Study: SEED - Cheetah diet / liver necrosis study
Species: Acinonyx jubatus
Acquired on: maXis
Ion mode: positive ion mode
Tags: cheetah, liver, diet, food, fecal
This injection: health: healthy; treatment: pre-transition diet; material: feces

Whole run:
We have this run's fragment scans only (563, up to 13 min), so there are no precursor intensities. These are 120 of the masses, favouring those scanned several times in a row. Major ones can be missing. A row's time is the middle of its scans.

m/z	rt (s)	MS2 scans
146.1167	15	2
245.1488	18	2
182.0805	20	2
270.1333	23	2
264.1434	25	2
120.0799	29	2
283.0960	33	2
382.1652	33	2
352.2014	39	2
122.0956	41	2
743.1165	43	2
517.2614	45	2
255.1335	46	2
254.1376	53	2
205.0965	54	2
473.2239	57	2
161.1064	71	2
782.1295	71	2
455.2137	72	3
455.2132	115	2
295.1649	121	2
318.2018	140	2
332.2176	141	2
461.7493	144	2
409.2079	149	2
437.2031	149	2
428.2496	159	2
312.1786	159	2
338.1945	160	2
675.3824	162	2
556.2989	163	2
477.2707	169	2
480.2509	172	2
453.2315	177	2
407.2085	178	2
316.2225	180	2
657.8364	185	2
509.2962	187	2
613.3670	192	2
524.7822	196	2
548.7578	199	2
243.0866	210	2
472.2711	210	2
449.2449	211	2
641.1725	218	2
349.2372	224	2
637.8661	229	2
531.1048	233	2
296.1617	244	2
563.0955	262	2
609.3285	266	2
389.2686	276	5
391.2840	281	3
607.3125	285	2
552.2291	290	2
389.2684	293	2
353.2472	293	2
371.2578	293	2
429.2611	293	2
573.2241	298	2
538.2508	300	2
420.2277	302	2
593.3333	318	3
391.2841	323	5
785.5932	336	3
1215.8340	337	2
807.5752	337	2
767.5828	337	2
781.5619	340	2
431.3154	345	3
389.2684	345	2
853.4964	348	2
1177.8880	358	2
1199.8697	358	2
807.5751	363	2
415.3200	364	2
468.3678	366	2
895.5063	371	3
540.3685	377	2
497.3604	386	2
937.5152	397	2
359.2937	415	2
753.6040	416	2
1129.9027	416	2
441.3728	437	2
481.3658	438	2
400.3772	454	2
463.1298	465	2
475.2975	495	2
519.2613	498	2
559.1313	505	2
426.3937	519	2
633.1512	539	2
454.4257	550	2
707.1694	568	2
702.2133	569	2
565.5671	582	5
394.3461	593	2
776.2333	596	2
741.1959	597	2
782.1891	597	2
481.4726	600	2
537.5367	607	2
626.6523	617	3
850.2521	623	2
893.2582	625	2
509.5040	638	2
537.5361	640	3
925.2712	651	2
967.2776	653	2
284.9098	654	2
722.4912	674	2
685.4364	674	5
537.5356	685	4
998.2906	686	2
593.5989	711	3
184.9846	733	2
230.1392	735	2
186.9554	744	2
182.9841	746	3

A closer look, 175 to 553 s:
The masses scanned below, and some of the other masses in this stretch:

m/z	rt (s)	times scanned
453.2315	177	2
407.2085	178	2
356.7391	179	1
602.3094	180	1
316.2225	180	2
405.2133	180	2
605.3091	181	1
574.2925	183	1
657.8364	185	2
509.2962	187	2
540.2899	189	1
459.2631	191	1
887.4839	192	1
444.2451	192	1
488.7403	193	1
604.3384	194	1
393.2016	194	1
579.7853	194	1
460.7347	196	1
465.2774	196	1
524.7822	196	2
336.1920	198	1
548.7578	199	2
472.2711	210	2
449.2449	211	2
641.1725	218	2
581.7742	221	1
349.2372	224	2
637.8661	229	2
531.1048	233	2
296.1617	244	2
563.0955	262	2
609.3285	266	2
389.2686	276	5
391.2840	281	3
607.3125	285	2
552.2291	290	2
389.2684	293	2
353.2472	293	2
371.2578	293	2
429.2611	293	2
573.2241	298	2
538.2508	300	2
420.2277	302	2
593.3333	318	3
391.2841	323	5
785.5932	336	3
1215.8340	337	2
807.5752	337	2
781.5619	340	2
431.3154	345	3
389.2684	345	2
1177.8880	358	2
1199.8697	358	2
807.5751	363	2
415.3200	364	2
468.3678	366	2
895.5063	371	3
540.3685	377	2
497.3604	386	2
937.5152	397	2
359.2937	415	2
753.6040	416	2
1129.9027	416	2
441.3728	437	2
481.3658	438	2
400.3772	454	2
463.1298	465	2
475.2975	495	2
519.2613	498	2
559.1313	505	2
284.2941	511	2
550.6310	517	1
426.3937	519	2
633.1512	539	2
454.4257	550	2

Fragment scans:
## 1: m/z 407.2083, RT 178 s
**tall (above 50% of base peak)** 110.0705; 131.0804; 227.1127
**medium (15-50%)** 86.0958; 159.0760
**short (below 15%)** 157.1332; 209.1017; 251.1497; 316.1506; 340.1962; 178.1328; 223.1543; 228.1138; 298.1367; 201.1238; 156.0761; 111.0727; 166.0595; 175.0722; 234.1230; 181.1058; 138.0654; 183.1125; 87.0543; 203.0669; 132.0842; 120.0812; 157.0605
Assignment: Low-mass fragments fit 157.1332 C8H17N2O+, 131.0804 C5H11N2O2+, 87.0543 C3H7N2O+, 86.0958 C5H12N+. Ranked ion formulas (unconfirmed): C23H27N4O3+, score 0.15. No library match.

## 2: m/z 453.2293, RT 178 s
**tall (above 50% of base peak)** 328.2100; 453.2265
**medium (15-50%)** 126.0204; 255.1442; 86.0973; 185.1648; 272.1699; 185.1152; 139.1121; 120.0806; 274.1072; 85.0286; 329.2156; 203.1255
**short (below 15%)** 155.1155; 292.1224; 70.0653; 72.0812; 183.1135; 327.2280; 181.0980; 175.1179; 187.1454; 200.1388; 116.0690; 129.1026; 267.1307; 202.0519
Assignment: C19H37N2O8S+; most likely C19H36N2O8S as [M+H]+. No structure assigned.
Possible structures for C19H36N2O8S [M+H]+ (probability): 22% C[N+](C)(C)CC(CC(=O)[O-])OC(=O)CCCCCCCCC(=O)NCCS(=O)(=O)O (in silico) | 78% none of these
Peak assignments: 453.2265 C19H37N2O8S+ (precursor) | 328.2100 C17H30NO5+ (C2H7NO3S lost) | 327.2280 C17H31N2O4+ (C2H6O4S lost) | 255.1442 C13H21NO4+• | 203.1255 C10H19O4+ | 202.0519 C8H12NO3S+ | 185.1648 C10H21N2O+ | 185.1152 C10H17O3+ | 129.1026 C6H13N2O+ | 120.0806 C8H10N+ | 116.0690 C5H10NO2+ | 85.0286 C4H5O2+ | 72.0812 C4H10N+ | 70.0653 C4H8N+

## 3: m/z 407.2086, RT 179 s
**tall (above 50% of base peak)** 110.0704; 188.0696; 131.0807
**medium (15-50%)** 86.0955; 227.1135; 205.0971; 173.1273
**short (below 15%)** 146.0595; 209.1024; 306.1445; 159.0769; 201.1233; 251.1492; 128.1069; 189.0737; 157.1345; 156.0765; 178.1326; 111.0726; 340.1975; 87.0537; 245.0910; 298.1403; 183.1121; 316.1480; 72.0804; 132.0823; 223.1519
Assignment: Low-mass fragments fit 131.0807 C5H11N2O2+, 128.1069 C7H14NO+, 86.0955 C5H12N+, 72.0804 C4H10N+. No confident formula. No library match.

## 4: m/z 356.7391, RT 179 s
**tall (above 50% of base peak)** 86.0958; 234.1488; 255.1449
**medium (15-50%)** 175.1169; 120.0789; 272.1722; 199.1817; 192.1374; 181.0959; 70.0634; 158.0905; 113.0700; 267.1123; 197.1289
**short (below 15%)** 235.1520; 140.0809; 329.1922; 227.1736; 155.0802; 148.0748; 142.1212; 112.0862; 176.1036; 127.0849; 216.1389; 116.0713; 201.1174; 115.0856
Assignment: Low-mass fragments fit 115.0856 C5H11N2O+, 113.0700 C5H9N2O+, 86.0958 C5H12N+. No confident formula. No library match.

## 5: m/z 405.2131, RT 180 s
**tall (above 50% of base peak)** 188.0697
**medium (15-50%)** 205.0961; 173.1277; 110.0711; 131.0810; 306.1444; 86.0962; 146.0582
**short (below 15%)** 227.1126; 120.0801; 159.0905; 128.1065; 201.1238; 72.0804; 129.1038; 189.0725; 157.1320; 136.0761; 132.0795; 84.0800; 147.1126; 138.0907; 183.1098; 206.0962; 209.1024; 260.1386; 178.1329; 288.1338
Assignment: [M+H]+ of C20H28N4O5; probably CC(C)C(N)C(=O)NC(C(=O)NC(Cc1c[nH]c2ccccc12)C(=O)O)C(C)O or a near isomer.
Peak assignments: 260.1386 C14H18N3O2+ (C6H11NO3 lost) | 227.1126 C9H15N4O3+ (C11H14O2 lost) | 209.1024 C9H13N4O2+ (C11H16O3 lost) | 206.0962 C15H12N+ | 205.0961 C11H13N2O2+ | 201.1238 C12H15N3+• | 188.0697 C11H10NO2+ | 173.1277 C8H17N2O2+ | 159.0905 C10H11N2+ | 157.1320 C8H17N2O+ | 147.1126 C6H15N2O2+ | 138.0907 C8H12NO+ | 132.0795 C9H10N+ | 131.0810 C5H11N2O2+ | 128.1065 C7H14NO+ | 120.0801 C8H10N+ | 110.0711 C5H8N3+ | 86.0962 C5H12N+ | 84.0800 C5H10N+ | 72.0804 C4H10N+

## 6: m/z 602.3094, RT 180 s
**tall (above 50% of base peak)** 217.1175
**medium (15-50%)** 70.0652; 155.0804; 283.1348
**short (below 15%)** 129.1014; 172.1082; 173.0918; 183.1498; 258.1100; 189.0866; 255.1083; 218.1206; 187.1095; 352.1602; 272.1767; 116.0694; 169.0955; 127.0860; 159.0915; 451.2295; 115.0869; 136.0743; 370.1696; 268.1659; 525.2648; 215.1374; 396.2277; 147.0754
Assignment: Low-mass fragments fit 116.0694 C5H10NO2+, 115.0869 C5H11N2O+, 70.0652 C4H8N+. No confident formula. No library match.

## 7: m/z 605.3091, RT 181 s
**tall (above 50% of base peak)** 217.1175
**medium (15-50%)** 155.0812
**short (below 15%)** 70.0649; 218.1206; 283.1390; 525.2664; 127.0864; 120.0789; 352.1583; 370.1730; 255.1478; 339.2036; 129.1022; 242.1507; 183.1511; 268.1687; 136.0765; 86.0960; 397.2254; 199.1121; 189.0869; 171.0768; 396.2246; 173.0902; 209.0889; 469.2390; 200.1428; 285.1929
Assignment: Low-mass fragments fit 129.1022 C6H13N2O+, 127.0864 C6H11N2O+, 70.0649 C4H8N+. No confident formula. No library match.

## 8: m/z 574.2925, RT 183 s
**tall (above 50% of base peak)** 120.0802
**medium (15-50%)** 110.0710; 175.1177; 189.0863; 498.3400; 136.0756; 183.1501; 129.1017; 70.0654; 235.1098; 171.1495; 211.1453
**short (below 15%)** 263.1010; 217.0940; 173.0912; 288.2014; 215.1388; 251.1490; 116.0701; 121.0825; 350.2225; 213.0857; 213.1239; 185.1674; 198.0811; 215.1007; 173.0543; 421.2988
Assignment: Low-mass fragments fit 173.0543 C6H9N2O4+, 136.0756 C8H10NO+, 120.0802 C8H10N+, 116.0701 C5H10NO2+, 70.0654 C4H8N+. No confident formula. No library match.

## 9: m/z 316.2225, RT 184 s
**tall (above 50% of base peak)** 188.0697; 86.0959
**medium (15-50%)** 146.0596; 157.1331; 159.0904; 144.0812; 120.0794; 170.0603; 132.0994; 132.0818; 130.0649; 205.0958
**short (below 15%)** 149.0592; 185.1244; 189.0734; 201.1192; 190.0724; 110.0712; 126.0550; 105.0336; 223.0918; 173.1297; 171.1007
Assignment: C15H30N3O4+; most likely C15H29N3O4 as [M+H]+. No structure assigned.
Possible structures for C15H29N3O4 [M+H]+ (probability): 13% Leu-Ala-Leu, CC(C)CC(N)C(=O)NC(C)C(=O)NC(CC(C)C)C(=O)O | 4% Leu-Ala-Ile, CCC(C)C(NC(=O)C(C)NC(=O)C(N)CC(C)C)C(=O)O | 4% Ile-Ala-Leu, CCC(C)C(N)C(=O)NC(C)C(=O)NC(CC(C)C)C(=O)O | 3% Ile-Ala-Ile, CCC(C)C(N)C(=O)NC(C)C(=O)NC(C(=O)O)C(C)CC | 76% none of these
Peak assignments: 171.1007 C9H15O3+ (C6H15N3O lost) | 159.0904 C10H11N2+ | 157.1331 C8H17N2O+ (C7H13NO3 lost) | 149.0592 C9H9O2+ | 146.0596 C9H8NO+ | 130.0649 C9H8N+ | 126.0550 C6H8NO2+ (C9H22N2O2 lost) | 120.0794 C8H10N+ | 110.0712 C5H8N3+ | 105.0336 C7H5O+ | 86.0959 C5H12N+

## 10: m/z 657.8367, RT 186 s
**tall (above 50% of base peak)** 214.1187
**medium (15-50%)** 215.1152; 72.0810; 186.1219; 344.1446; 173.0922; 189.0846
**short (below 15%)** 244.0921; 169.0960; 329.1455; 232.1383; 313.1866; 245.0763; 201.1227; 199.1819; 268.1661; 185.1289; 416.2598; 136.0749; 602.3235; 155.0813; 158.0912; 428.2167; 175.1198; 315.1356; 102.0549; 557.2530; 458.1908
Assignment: Low-mass fragments fit 158.0912 C6H12N3O2+, 102.0549 C4H8NO2+, 72.0810 C4H10N+. No confident formula. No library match.

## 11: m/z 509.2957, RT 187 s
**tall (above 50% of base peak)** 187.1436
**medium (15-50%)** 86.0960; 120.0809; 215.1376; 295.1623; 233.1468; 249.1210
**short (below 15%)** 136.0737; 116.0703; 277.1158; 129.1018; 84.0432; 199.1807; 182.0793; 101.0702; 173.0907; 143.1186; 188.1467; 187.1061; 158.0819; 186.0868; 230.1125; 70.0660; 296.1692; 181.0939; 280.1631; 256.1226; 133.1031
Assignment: C25H41N4O7+; most likely C25H40N4O7 as [M+H]+. No structure assigned.
Peak assignments: 296.1692 C12H26NO7+ | 295.1623 C15H23N2O4+ | 277.1158 C14H17N2O4+ | 249.1210 C13H17N2O3+ | 233.1468 C10H21N2O4+ | 230.1125 C9H16N3O4+ | 215.1376 C10H19N2O3+ | 199.1807 C11H23N2O+ | 187.1436 C9H19N2O2+ | 187.1061 C8H15N2O3+ | 186.0868 C7H12N3O3+ | 182.0793 C9H12NO3+ | 173.0907 C7H13N2O3+ | 136.0737 C6H8N4+• | 129.1018 C6H13N2O+ | 120.0809 C8H10N+ | 116.0703 C5H10NO2+ | 101.0702 C4H9N2O+ | 86.0960 C5H12N+ | 84.0432 C4H6NO+

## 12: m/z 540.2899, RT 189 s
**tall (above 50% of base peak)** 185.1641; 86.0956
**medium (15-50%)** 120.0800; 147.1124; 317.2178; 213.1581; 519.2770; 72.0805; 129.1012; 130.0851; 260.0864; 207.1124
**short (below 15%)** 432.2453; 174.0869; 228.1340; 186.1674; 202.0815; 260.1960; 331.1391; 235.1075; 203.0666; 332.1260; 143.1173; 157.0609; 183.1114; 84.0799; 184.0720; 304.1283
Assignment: Low-mass fragments fit 120.0800 C8H10N+, 86.0956 C5H12N+, 84.0799 C5H10N+, 72.0805 C4H10N+. No confident formula. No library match.

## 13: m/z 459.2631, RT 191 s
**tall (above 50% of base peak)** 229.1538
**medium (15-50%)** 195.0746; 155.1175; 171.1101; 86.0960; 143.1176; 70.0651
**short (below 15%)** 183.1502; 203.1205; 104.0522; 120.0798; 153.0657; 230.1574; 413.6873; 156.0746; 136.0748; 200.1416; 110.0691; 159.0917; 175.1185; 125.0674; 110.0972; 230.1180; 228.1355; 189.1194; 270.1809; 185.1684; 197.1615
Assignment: Tentative composition C21H39N4O5S+.
Possible structures for C21H38N4O5S [M+H]+ (probability): 5% CCC(C)C(NC(=O)C1CCCN1C(=O)C(NC(=O)C(N)CCSC)C(C)C)C(=O)O (in silico) | 4% CCC(C)C(NC(=O)C1CCCN1C(=O)C(CCSC)NC(=O)C(N)C(C)C)C(=O)O (in silico) | 3% CCCC(NC(=O)C(N)CCSC)C(=O)N1CCCC1C(=O)NC(C(=O)O)C(C)CC (in silico) | 88% none of these
Peak assignments: 229.1538 C11H21N2O3+ | 203.1205 C9H19N2OS+ | 200.1416 C14H18N+ | 195.0746 C9H11N2O3+ | 175.1185 C6H15N4O2+ | 159.0917 C10H11N2+ | 155.1175 C8H15N2O+ | 153.0657 C7H9N2O2+ | 143.1176 C7H15N2O+ | 136.0748 C8H10NO+ | 120.0798 C8H10N+ | 104.0522 C4H10NS+ | 86.0960 C5H12N+ | 70.0651 C4H8N+

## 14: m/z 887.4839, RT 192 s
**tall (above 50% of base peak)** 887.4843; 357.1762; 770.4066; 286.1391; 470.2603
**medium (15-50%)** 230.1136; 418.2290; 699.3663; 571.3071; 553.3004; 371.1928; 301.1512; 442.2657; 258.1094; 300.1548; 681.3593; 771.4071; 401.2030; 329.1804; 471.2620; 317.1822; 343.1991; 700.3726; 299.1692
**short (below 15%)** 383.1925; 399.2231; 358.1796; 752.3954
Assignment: Tentative composition C38H67N10O14+.

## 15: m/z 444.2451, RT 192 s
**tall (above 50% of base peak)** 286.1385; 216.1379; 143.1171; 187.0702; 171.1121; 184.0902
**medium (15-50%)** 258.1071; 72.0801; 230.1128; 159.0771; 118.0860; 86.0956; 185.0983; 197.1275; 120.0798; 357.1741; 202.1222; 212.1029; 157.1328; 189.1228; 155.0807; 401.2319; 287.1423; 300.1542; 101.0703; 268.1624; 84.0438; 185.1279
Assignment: Low-mass fragments fit 120.0798 C8H10N+, 118.0860 C5H12NO2+, 101.0703 C4H9N2O+, 86.0956 C5H12N+, 84.0438 C4H6NO+, 72.0801 C4H10N+. No confident formula. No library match.

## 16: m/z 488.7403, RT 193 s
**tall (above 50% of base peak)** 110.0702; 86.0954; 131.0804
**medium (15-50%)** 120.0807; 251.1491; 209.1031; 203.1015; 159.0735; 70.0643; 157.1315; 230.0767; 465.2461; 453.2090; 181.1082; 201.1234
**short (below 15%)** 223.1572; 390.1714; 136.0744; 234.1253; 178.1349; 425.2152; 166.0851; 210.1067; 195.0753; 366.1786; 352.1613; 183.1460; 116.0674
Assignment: Low-mass fragments fit 131.0804 C5H11N2O2+, 120.0807 C8H10N+, 110.0702 C5H8N3+, 86.0954 C5H12N+, 70.0643 C4H8N+. No confident formula. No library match.

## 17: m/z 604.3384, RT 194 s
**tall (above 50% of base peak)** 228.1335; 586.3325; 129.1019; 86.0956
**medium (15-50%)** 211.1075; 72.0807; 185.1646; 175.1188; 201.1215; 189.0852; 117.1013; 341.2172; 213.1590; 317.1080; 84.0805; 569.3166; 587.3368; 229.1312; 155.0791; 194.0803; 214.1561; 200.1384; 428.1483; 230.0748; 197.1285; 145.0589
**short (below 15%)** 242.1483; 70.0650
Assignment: Low-mass fragments fit 145.0589 C5H9N2O3+, 129.1019 C6H13N2O+, 117.1013 C5H13N2O+, 86.0956 C5H12N+, 84.0805 C5H10N+, 72.0807 C4H10N+, 70.0650 C4H8N+. No confident formula. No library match.

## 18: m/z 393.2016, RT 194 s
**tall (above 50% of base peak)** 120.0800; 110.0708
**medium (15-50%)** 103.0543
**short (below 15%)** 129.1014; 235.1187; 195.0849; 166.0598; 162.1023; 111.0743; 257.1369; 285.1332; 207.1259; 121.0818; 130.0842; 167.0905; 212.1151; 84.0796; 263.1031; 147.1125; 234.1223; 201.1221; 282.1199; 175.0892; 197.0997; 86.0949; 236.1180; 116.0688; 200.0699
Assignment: Low-mass fragments fit 120.0800 C8H10N+, 103.0543 C8H7+, 84.0796 C5H10N+. No confident formula. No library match.

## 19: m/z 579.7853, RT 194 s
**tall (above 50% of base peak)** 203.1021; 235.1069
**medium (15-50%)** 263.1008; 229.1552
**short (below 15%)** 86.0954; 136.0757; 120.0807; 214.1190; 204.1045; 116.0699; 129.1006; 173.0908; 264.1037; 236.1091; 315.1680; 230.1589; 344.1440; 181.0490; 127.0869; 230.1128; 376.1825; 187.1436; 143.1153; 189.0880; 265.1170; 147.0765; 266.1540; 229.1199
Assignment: Low-mass fragments fit 173.0908 C7H13N2O3+, 136.0757 C8H10NO+, 120.0807 C8H10N+, 116.0699 C5H10NO2+, 86.0954 C5H12N+. No confident formula. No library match.

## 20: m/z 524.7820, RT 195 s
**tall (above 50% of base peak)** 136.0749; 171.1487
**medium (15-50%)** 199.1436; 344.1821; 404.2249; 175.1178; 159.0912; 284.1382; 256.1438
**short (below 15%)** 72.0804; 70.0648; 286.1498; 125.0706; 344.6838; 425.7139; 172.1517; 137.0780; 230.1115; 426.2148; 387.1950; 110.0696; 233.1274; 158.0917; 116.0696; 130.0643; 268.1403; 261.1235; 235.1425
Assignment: Low-mass fragments fit 171.1487 C9H19N2O+, 130.0643 C9H8N+, 125.0706 C6H9N2O+, 116.0696 C5H10NO2+, 72.0804 C4H10N+, 70.0648 C4H8N+. No confident formula. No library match.

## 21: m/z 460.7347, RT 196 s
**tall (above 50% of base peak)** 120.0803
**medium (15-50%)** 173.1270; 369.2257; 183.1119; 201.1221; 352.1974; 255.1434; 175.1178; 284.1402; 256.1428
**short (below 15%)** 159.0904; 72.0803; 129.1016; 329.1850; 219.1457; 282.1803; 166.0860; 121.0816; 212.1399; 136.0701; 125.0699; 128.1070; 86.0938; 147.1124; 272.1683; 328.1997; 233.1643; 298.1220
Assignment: Low-mass fragments fit 159.0904 C10H11N2+, 128.1070 C7H14NO+, 120.0803 C8H10N+, 72.0803 C4H10N+. No confident formula. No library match.

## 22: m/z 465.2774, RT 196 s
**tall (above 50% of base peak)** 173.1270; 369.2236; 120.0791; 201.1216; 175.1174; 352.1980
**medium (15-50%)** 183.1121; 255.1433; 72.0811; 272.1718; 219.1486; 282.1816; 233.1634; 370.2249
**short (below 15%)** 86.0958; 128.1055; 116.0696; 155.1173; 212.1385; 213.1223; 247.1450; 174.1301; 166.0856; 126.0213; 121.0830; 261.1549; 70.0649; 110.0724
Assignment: Low-mass fragments fit 116.0696 C5H10NO2+, 86.0958 C5H12N+, 72.0811 C4H10N+, 70.0649 C4H8N+. No confident formula. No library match.

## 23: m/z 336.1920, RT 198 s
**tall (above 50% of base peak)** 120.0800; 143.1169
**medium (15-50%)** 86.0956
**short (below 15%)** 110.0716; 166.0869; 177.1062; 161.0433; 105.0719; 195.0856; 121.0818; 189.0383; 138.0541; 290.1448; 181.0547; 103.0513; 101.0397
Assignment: C17H26N3O4+; most likely C17H25N3O4 as [M+H]+. No structure assigned.
Possible structures for C17H25N3O4 [M+H]+ (probability): 22% Gly-Ile-Phe, CCC(C)C(NC(=O)CN)C(=O)NC(Cc1ccccc1)C(=O)O | 19% Gly-Leu-Phe, CC(C)CC(NC(=O)CN)C(=O)NC(Cc1ccccc1)C(=O)O | 59% none of these
Peak assignments: 143.1169 C7H15N2O+ (C10H11NO3 lost) | 138.0541 C7H8NO2+ (C10H18N2O2 lost) | 120.0800 C8H10N+ | 110.0716 C5H8N3+ | 86.0956 C5H12N+

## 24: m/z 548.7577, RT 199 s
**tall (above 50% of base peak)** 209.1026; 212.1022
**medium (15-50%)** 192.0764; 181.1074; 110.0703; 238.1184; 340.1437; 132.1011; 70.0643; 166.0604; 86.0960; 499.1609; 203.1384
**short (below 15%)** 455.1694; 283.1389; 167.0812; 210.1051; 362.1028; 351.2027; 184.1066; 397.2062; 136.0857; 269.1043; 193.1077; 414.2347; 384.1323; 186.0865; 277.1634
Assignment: Low-mass fragments fit 136.0857 C7H10N3+, 110.0703 C5H8N3+, 86.0960 C5H12N+, 70.0643 C4H8N+. No confident formula. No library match.

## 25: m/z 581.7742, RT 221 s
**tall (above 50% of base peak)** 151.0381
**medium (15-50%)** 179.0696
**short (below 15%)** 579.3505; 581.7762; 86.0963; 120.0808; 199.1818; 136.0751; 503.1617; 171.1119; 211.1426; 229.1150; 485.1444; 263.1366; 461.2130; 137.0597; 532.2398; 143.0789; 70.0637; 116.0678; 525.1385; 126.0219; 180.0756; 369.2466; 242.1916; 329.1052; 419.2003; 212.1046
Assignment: Low-mass fragments fit 120.0808 C8H10N+, 86.0963 C5H12N+. No confident formula. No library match.

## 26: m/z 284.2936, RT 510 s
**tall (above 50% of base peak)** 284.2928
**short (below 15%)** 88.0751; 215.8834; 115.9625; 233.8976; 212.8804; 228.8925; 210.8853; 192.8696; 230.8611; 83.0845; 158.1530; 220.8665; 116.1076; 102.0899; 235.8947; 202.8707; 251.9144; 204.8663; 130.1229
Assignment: C18H38NO+; most likely C18H37NO as [M+H]+. No structure assigned.

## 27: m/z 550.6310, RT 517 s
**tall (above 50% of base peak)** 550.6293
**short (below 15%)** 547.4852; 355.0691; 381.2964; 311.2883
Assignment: Reads as siloxane background ion.

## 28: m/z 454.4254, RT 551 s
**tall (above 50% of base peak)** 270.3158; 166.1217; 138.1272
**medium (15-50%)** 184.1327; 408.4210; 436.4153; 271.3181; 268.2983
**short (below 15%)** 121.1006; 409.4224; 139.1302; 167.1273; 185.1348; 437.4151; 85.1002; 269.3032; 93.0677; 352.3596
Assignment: [M+H]+ of C28H55NO3; a weak lead is 10-(octadecylamino)-10-oxodecanoic acid, CCCCCCCCCCCCCCCCCCNC(=O)CCCCCCCCC(=O)O or something close to it.
Peak assignments: 436.4153 C28H54NO2+ (H2O lost) | 270.3158 C18H40N+ (C10H16O3 lost) | 268.2983 C18H38N+ (C10H18O3 lost) | 184.1327 C10H18NO2+ | 166.1217 C10H16NO+ | 138.1272 C9H16N+ | 121.1006 C9H13+ | 85.1002 C6H13+

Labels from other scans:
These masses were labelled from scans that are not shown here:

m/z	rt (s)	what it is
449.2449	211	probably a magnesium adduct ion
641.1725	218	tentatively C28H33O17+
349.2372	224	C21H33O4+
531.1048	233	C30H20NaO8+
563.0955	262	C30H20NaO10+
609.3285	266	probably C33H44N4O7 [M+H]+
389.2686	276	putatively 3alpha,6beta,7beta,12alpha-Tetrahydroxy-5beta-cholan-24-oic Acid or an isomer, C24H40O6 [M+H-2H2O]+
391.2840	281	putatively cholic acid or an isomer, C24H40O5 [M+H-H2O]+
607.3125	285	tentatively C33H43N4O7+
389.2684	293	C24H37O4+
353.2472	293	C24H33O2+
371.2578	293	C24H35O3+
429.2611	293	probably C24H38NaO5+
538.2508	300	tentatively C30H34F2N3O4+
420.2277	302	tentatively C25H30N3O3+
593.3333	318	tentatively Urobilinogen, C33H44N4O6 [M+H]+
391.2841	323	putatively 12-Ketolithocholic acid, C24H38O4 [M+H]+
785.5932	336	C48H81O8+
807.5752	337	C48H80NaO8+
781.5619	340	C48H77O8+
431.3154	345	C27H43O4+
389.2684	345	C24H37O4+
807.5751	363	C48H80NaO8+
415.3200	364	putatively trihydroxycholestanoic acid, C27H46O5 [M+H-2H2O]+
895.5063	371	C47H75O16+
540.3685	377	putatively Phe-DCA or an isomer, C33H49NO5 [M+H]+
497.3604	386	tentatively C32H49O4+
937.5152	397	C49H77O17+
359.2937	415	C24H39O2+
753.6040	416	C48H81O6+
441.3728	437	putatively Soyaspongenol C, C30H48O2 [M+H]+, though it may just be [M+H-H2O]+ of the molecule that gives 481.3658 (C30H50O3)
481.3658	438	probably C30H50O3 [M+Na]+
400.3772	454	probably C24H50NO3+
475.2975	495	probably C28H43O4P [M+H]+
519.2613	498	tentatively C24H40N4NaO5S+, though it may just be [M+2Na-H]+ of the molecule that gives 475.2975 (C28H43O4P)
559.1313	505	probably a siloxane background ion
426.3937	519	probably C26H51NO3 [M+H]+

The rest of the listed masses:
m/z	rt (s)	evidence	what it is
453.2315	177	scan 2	probably C19H36N2O8S [M+H]+
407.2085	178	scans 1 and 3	no label
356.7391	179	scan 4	no label
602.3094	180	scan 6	no label
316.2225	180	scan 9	probably C15H29N3O4 [M+H]+
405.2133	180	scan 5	likely CC(C)C(N)C(=O)NC(C(=O)NC(Cc1c[nH]c2ccccc12)C(=O)O)C(C)O or an isomer, C20H28N4O5 [M+H]+
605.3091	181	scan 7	no label
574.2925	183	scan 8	no label
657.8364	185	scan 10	no label
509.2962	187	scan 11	probably C25H40N4O7 [M+H]+
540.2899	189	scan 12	no label
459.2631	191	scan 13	tentatively C21H39N4O5S+
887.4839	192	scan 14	tentatively C38H67N10O14+
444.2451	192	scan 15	no label
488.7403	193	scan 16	no label
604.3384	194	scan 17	no label
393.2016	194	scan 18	no label
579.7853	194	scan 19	no label
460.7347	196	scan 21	no label
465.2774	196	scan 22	no label
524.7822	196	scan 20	no label
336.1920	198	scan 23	probably C17H25N3O4 [M+H]+
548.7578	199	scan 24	no label
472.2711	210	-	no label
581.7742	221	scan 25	no label
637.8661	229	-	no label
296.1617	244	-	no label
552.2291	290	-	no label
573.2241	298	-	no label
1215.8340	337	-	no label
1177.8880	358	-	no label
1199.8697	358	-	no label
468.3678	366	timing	probably [M+NH4]+ of the molecule that gives 415.3200 (putatively trihydroxycholestanoic acid)
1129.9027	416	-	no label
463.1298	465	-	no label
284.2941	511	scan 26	probably C18H37NO [M+H]+
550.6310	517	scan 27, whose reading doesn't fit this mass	no label
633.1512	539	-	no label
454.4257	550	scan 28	tentatively 10-(octadecylamino)-10-oxodecanoic acid or an isomer, C28H55NO3 [M+H]+, usually a lab contaminant

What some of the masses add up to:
- At 364 s, 2 masses probably come from one molecule, putatively trihydroxycholestanoic acid (C27H46O5): 415.3200 [M+H-2H2O]+ and 468.3678 [M+NH4]+.